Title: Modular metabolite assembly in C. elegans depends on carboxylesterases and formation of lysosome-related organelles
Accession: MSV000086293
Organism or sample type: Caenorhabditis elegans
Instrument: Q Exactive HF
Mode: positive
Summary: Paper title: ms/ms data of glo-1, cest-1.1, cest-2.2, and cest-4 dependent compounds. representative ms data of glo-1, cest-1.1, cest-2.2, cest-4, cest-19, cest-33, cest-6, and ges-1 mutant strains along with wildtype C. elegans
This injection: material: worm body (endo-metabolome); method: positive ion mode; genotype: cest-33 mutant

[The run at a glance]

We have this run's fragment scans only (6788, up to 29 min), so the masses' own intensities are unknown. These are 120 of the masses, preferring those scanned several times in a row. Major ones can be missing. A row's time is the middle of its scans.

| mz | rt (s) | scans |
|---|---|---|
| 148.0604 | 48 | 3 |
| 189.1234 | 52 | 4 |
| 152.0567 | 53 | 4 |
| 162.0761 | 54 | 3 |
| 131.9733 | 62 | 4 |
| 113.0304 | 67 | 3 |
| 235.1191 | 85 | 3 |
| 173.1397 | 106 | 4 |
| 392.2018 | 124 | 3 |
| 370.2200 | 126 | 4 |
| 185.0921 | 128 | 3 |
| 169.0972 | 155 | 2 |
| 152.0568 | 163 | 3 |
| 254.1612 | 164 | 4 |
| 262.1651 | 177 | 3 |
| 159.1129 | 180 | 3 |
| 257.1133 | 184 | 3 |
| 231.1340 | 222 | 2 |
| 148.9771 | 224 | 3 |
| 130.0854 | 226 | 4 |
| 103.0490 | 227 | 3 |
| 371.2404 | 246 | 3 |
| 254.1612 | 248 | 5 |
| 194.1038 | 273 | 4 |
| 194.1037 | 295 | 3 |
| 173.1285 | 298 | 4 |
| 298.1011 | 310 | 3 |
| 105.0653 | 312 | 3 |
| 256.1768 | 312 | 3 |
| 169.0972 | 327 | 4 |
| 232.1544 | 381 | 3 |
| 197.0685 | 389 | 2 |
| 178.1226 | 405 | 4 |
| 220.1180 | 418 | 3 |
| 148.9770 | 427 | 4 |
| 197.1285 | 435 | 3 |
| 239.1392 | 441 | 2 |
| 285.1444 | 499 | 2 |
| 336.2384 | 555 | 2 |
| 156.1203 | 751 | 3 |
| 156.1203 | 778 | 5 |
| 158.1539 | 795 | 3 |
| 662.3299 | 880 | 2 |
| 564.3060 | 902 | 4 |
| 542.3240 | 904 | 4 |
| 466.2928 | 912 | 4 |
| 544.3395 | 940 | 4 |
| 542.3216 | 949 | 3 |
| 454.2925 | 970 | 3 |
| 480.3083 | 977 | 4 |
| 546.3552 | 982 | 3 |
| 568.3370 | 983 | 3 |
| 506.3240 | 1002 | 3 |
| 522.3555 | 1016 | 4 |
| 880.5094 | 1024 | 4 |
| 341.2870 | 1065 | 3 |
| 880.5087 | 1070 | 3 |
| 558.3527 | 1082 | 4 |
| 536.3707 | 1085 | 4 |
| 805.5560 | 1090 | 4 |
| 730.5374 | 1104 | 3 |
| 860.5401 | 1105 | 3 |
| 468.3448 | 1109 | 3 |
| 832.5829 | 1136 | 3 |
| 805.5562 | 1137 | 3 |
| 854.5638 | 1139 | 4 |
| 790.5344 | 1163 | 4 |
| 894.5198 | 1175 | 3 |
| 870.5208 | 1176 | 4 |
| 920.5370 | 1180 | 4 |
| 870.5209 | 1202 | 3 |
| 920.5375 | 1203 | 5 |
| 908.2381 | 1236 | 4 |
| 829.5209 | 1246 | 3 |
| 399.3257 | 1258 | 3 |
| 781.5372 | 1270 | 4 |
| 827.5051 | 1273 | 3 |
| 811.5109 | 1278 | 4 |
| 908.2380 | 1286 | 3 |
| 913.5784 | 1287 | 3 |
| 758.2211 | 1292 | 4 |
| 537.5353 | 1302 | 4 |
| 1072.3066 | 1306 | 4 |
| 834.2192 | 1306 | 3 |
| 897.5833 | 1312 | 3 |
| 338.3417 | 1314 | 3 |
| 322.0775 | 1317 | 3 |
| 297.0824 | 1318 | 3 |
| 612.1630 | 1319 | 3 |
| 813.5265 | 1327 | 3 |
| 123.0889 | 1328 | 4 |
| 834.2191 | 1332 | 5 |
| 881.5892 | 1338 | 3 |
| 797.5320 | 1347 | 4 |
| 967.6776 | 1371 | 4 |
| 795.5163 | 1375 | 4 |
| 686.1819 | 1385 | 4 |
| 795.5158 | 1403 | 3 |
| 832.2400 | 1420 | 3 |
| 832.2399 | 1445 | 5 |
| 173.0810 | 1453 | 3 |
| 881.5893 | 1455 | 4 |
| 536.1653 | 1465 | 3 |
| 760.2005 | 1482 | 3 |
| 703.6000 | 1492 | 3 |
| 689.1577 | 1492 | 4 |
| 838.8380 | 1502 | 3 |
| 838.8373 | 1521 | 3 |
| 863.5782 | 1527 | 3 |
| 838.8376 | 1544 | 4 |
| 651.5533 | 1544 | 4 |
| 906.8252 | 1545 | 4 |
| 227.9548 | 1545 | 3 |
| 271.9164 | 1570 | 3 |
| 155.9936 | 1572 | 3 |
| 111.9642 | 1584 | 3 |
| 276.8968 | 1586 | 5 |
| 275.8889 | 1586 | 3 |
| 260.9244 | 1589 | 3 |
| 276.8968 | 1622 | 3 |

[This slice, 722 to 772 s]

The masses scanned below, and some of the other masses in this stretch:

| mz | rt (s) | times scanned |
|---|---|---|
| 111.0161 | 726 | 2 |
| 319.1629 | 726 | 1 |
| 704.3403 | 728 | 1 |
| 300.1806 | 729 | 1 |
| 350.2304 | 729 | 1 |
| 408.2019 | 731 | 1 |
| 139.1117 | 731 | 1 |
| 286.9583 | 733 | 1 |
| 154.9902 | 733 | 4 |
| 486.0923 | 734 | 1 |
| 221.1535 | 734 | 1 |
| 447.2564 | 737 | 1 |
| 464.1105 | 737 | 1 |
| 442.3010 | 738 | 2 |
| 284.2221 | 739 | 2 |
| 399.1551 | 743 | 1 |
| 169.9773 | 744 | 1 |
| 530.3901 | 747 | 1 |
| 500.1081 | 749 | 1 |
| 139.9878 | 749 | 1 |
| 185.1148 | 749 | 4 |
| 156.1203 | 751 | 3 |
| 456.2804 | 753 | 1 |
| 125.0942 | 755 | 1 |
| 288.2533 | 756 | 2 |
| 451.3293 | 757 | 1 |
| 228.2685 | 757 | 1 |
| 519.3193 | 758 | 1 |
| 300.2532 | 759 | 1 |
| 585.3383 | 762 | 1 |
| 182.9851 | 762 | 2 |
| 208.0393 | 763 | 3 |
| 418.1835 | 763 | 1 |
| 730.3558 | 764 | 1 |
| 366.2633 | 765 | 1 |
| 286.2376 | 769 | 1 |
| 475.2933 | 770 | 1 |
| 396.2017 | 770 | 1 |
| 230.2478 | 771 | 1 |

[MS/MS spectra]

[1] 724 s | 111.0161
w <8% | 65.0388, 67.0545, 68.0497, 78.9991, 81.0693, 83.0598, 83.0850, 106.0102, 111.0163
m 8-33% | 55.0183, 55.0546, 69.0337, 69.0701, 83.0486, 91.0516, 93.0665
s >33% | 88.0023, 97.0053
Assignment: Unassigned.

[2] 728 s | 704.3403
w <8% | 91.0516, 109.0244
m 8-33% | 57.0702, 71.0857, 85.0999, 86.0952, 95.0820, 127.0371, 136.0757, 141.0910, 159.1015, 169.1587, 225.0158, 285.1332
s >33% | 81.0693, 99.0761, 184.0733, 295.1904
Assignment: Small ions: 81.0693 C6H9+.

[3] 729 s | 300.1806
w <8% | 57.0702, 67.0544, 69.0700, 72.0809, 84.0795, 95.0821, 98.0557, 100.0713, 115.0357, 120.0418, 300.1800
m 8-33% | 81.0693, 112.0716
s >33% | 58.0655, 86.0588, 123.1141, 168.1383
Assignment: The ion is C15H26NO5+. This scan alone may not settle the call.

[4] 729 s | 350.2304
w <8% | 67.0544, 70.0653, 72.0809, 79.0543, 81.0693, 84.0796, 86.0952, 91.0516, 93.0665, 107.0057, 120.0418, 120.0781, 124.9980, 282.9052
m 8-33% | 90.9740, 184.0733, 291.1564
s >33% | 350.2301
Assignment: Small ions: 81.0693 C6H9+.

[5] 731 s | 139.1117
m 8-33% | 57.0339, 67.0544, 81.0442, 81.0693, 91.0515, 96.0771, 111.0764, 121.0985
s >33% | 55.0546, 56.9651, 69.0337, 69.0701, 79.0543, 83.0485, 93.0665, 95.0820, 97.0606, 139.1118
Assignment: The ion is C9H15O+. This scan alone may not settle the call. Confidence 0.98.
Possible structures for C9H14O [M+H]+ (probability): 0.41 2,4-Nonadienal, CCCCC=CC=CC=O | 0.03 7-methylocta-2,4-dienal, CC(C)CC=CC=CC=O | 0.56 other
Peak formulas, by exact mass: 55.0546: C4H7+ (loss of C5H8O) | 57.0339: C3H5O+ (loss of C6H10) | 67.0544: C5H7+ (loss of C4H8O) | 69.0337: C4H5O+ (loss of C5H10) | 69.0701: C5H9+ (loss of C4H6O) | 79.0543: C6H7+ (loss of C3H8O) | 81.0693: C6H9+ (loss of C3H6O) | 83.0485: C5H7O+ (loss of C4H8) | 139.1118: C9H15O+ (precursor)

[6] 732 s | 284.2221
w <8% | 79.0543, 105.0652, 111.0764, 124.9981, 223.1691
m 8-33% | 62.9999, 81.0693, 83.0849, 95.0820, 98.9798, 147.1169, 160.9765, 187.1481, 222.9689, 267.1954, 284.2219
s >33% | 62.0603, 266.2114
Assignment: The ion is C16H30NO3+. This scan alone may not settle the call.

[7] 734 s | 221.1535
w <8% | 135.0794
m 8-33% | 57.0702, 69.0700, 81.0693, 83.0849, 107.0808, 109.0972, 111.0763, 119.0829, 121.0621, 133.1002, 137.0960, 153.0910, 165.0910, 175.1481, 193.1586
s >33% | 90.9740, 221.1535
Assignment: Ion formula probably C14H21O2+. This spectrum alone may not be enough to confirm it. Much of the strong signal is not assigned to this ion.

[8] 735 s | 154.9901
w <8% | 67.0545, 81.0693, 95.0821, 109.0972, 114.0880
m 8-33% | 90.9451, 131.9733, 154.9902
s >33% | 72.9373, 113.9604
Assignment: Likely inorganic or metal-containing ion. Confidence 0.80.

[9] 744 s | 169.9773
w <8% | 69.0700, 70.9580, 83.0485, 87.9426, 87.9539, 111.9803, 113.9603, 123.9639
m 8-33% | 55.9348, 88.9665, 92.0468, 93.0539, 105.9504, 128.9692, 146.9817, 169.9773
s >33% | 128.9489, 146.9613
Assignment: Likely inorganic or metal-containing ion. Confidence 0.80.

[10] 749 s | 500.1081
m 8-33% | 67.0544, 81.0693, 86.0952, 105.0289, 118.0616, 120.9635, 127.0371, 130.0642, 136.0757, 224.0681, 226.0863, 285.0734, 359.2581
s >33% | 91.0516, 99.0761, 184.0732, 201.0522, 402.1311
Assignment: The ion is C22H24NNaO9P+. This ion alone may not settle the call.

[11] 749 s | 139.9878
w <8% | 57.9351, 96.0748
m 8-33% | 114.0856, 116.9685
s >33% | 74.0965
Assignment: Likely inorganic or metal-containing ion. This scan alone may not settle the call. Confidence 0.78.

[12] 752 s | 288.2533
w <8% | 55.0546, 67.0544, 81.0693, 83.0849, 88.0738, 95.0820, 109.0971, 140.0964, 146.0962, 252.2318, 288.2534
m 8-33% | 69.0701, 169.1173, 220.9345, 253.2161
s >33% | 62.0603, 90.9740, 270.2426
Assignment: C16H34NO3+; most likely C16H33NO3 as [M+H]+. No structure assigned.

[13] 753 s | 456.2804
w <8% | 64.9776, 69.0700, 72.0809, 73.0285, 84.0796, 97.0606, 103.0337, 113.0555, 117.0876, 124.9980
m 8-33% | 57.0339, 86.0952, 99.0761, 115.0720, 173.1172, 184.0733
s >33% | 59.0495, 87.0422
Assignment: Ion formula probably C20H42NO10+. This spectrum alone may not be enough to confirm it.

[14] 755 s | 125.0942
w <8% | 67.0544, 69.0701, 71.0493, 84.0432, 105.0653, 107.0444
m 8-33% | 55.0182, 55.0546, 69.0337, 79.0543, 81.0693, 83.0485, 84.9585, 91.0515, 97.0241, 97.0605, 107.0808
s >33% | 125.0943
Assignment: Ion formula probably C6H14NaO+. This spectrum alone may not be enough to confirm it.

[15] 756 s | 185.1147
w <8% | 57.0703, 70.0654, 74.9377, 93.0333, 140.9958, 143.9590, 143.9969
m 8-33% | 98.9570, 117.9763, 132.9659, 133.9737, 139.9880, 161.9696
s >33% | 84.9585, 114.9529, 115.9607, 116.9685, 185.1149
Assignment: Unknown.

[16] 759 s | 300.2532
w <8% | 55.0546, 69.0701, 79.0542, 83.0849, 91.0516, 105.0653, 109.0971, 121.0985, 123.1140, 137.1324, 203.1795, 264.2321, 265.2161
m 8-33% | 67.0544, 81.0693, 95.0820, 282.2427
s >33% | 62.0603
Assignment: Ion formula probably C17H34NO3+. This ion alone may not settle the call. Confidence 0.70.
Peak formulas, by exact mass: 55.0546: C4H7+ | 62.0603: C2H8NO+ | 67.0544: C5H7+ | 69.0701: C5H9+ | 81.0693: C6H9+ | 83.0849: C6H11+

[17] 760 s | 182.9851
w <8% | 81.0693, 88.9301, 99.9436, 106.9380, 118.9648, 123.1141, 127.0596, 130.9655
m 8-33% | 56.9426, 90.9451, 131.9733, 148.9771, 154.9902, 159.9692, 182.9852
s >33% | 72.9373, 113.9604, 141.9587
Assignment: Likely inorganic or metal-containing ion. Confidence 0.80.

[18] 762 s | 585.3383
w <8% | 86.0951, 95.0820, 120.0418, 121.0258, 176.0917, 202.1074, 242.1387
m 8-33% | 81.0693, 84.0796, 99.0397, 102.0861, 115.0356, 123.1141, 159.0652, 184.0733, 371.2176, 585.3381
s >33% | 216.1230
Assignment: Small ions: 159.0652 C8H7N4+, 81.0693 C6H9+.

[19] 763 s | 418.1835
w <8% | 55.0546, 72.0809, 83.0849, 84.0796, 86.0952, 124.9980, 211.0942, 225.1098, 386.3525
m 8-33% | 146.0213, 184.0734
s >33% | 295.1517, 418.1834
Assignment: No confident match or formula.

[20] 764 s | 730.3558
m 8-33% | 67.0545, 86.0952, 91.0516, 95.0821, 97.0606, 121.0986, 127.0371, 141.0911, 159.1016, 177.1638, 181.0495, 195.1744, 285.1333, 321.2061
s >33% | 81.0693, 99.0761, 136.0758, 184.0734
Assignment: Small ions: 81.0693 C6H9+.

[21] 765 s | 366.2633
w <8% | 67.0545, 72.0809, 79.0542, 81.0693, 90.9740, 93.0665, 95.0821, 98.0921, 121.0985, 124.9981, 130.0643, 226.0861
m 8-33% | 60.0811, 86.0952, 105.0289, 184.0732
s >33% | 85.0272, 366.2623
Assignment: Small ions: 130.0643 C9H8N+, 81.0693 C6H9+.

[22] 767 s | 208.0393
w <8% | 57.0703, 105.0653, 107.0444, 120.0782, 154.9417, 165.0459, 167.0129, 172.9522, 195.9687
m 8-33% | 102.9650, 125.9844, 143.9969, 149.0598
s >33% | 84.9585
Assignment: Likely inorganic or metal-containing ion. Confidence 0.80.

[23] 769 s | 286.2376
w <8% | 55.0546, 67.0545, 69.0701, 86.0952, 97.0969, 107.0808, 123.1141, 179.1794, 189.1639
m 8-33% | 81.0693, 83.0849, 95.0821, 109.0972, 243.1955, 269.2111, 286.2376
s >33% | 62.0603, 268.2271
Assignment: Ion formula probably C16H32NO3+. This spectrum alone may not be enough to confirm it. Confidence 0.76.
Peak formulas, by exact mass: 55.0546: C4H7+ | 62.0603: C2H8NO+ | 67.0545: C5H7+ | 69.0701: C5H9+ | 81.0693: C6H9+ | 83.0849: C6H11+ | 286.2376: C16H32NO3+ (precursor)

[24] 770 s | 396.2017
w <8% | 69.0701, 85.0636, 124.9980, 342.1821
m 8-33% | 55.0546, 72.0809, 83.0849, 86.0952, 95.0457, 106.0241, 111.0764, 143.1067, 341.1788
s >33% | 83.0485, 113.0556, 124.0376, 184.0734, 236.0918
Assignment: Small ions: 83.0849 C6H11+, 83.0485 C5H7O+.

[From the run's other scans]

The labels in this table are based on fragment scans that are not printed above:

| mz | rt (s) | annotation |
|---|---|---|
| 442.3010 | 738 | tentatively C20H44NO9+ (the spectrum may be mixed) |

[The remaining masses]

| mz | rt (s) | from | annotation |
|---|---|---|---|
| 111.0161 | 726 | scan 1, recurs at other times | not assigned (perhaps background, or a peak's tail) |
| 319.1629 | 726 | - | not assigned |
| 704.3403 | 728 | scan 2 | not assigned |
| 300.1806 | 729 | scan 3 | probably C15H26NO5+ |
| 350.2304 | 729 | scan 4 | not assigned |
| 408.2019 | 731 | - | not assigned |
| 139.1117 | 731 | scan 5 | probably C9H15O+ |
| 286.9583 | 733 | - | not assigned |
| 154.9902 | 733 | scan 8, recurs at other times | probably an inorganic or metal-containing ion (perhaps background, or a peak's tail) |
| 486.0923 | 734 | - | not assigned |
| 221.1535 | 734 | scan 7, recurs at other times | tentatively C14H21O2+ (the spectrum may be mixed) (perhaps background, or a peak's tail) |
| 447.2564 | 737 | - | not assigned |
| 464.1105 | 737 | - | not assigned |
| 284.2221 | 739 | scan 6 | probably C16H30NO3+ |
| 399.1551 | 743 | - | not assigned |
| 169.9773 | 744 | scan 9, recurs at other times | probably an inorganic or metal-containing ion (perhaps background, or a peak's tail) |
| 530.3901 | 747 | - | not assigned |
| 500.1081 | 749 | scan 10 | probably C22H24NNaO9P+ |
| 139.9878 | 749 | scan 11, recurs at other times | probably an inorganic or metal-containing ion (perhaps background, or a peak's tail) |
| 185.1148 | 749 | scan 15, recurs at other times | not assigned (perhaps background, or a peak's tail) |
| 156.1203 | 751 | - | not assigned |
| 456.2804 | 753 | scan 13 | tentatively C20H42NO10+ |
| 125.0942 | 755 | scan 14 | tentatively C6H14NaO+ |
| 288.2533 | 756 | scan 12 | probably C16H33NO3 [M+H]+ |
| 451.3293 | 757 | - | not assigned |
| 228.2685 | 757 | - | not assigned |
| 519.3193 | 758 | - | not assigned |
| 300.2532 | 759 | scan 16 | tentatively C17H34NO3+ |
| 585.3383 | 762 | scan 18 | not assigned |
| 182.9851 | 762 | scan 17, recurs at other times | probably an inorganic or metal-containing ion (perhaps background, or a peak's tail) |
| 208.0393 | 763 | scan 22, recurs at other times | probably an inorganic or metal-containing ion (perhaps background, or a peak's tail) |
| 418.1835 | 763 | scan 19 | not assigned |
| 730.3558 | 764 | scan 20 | not assigned |
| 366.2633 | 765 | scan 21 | not assigned |
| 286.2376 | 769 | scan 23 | tentatively C16H32NO3+ |
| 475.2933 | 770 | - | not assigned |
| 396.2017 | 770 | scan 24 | not assigned |
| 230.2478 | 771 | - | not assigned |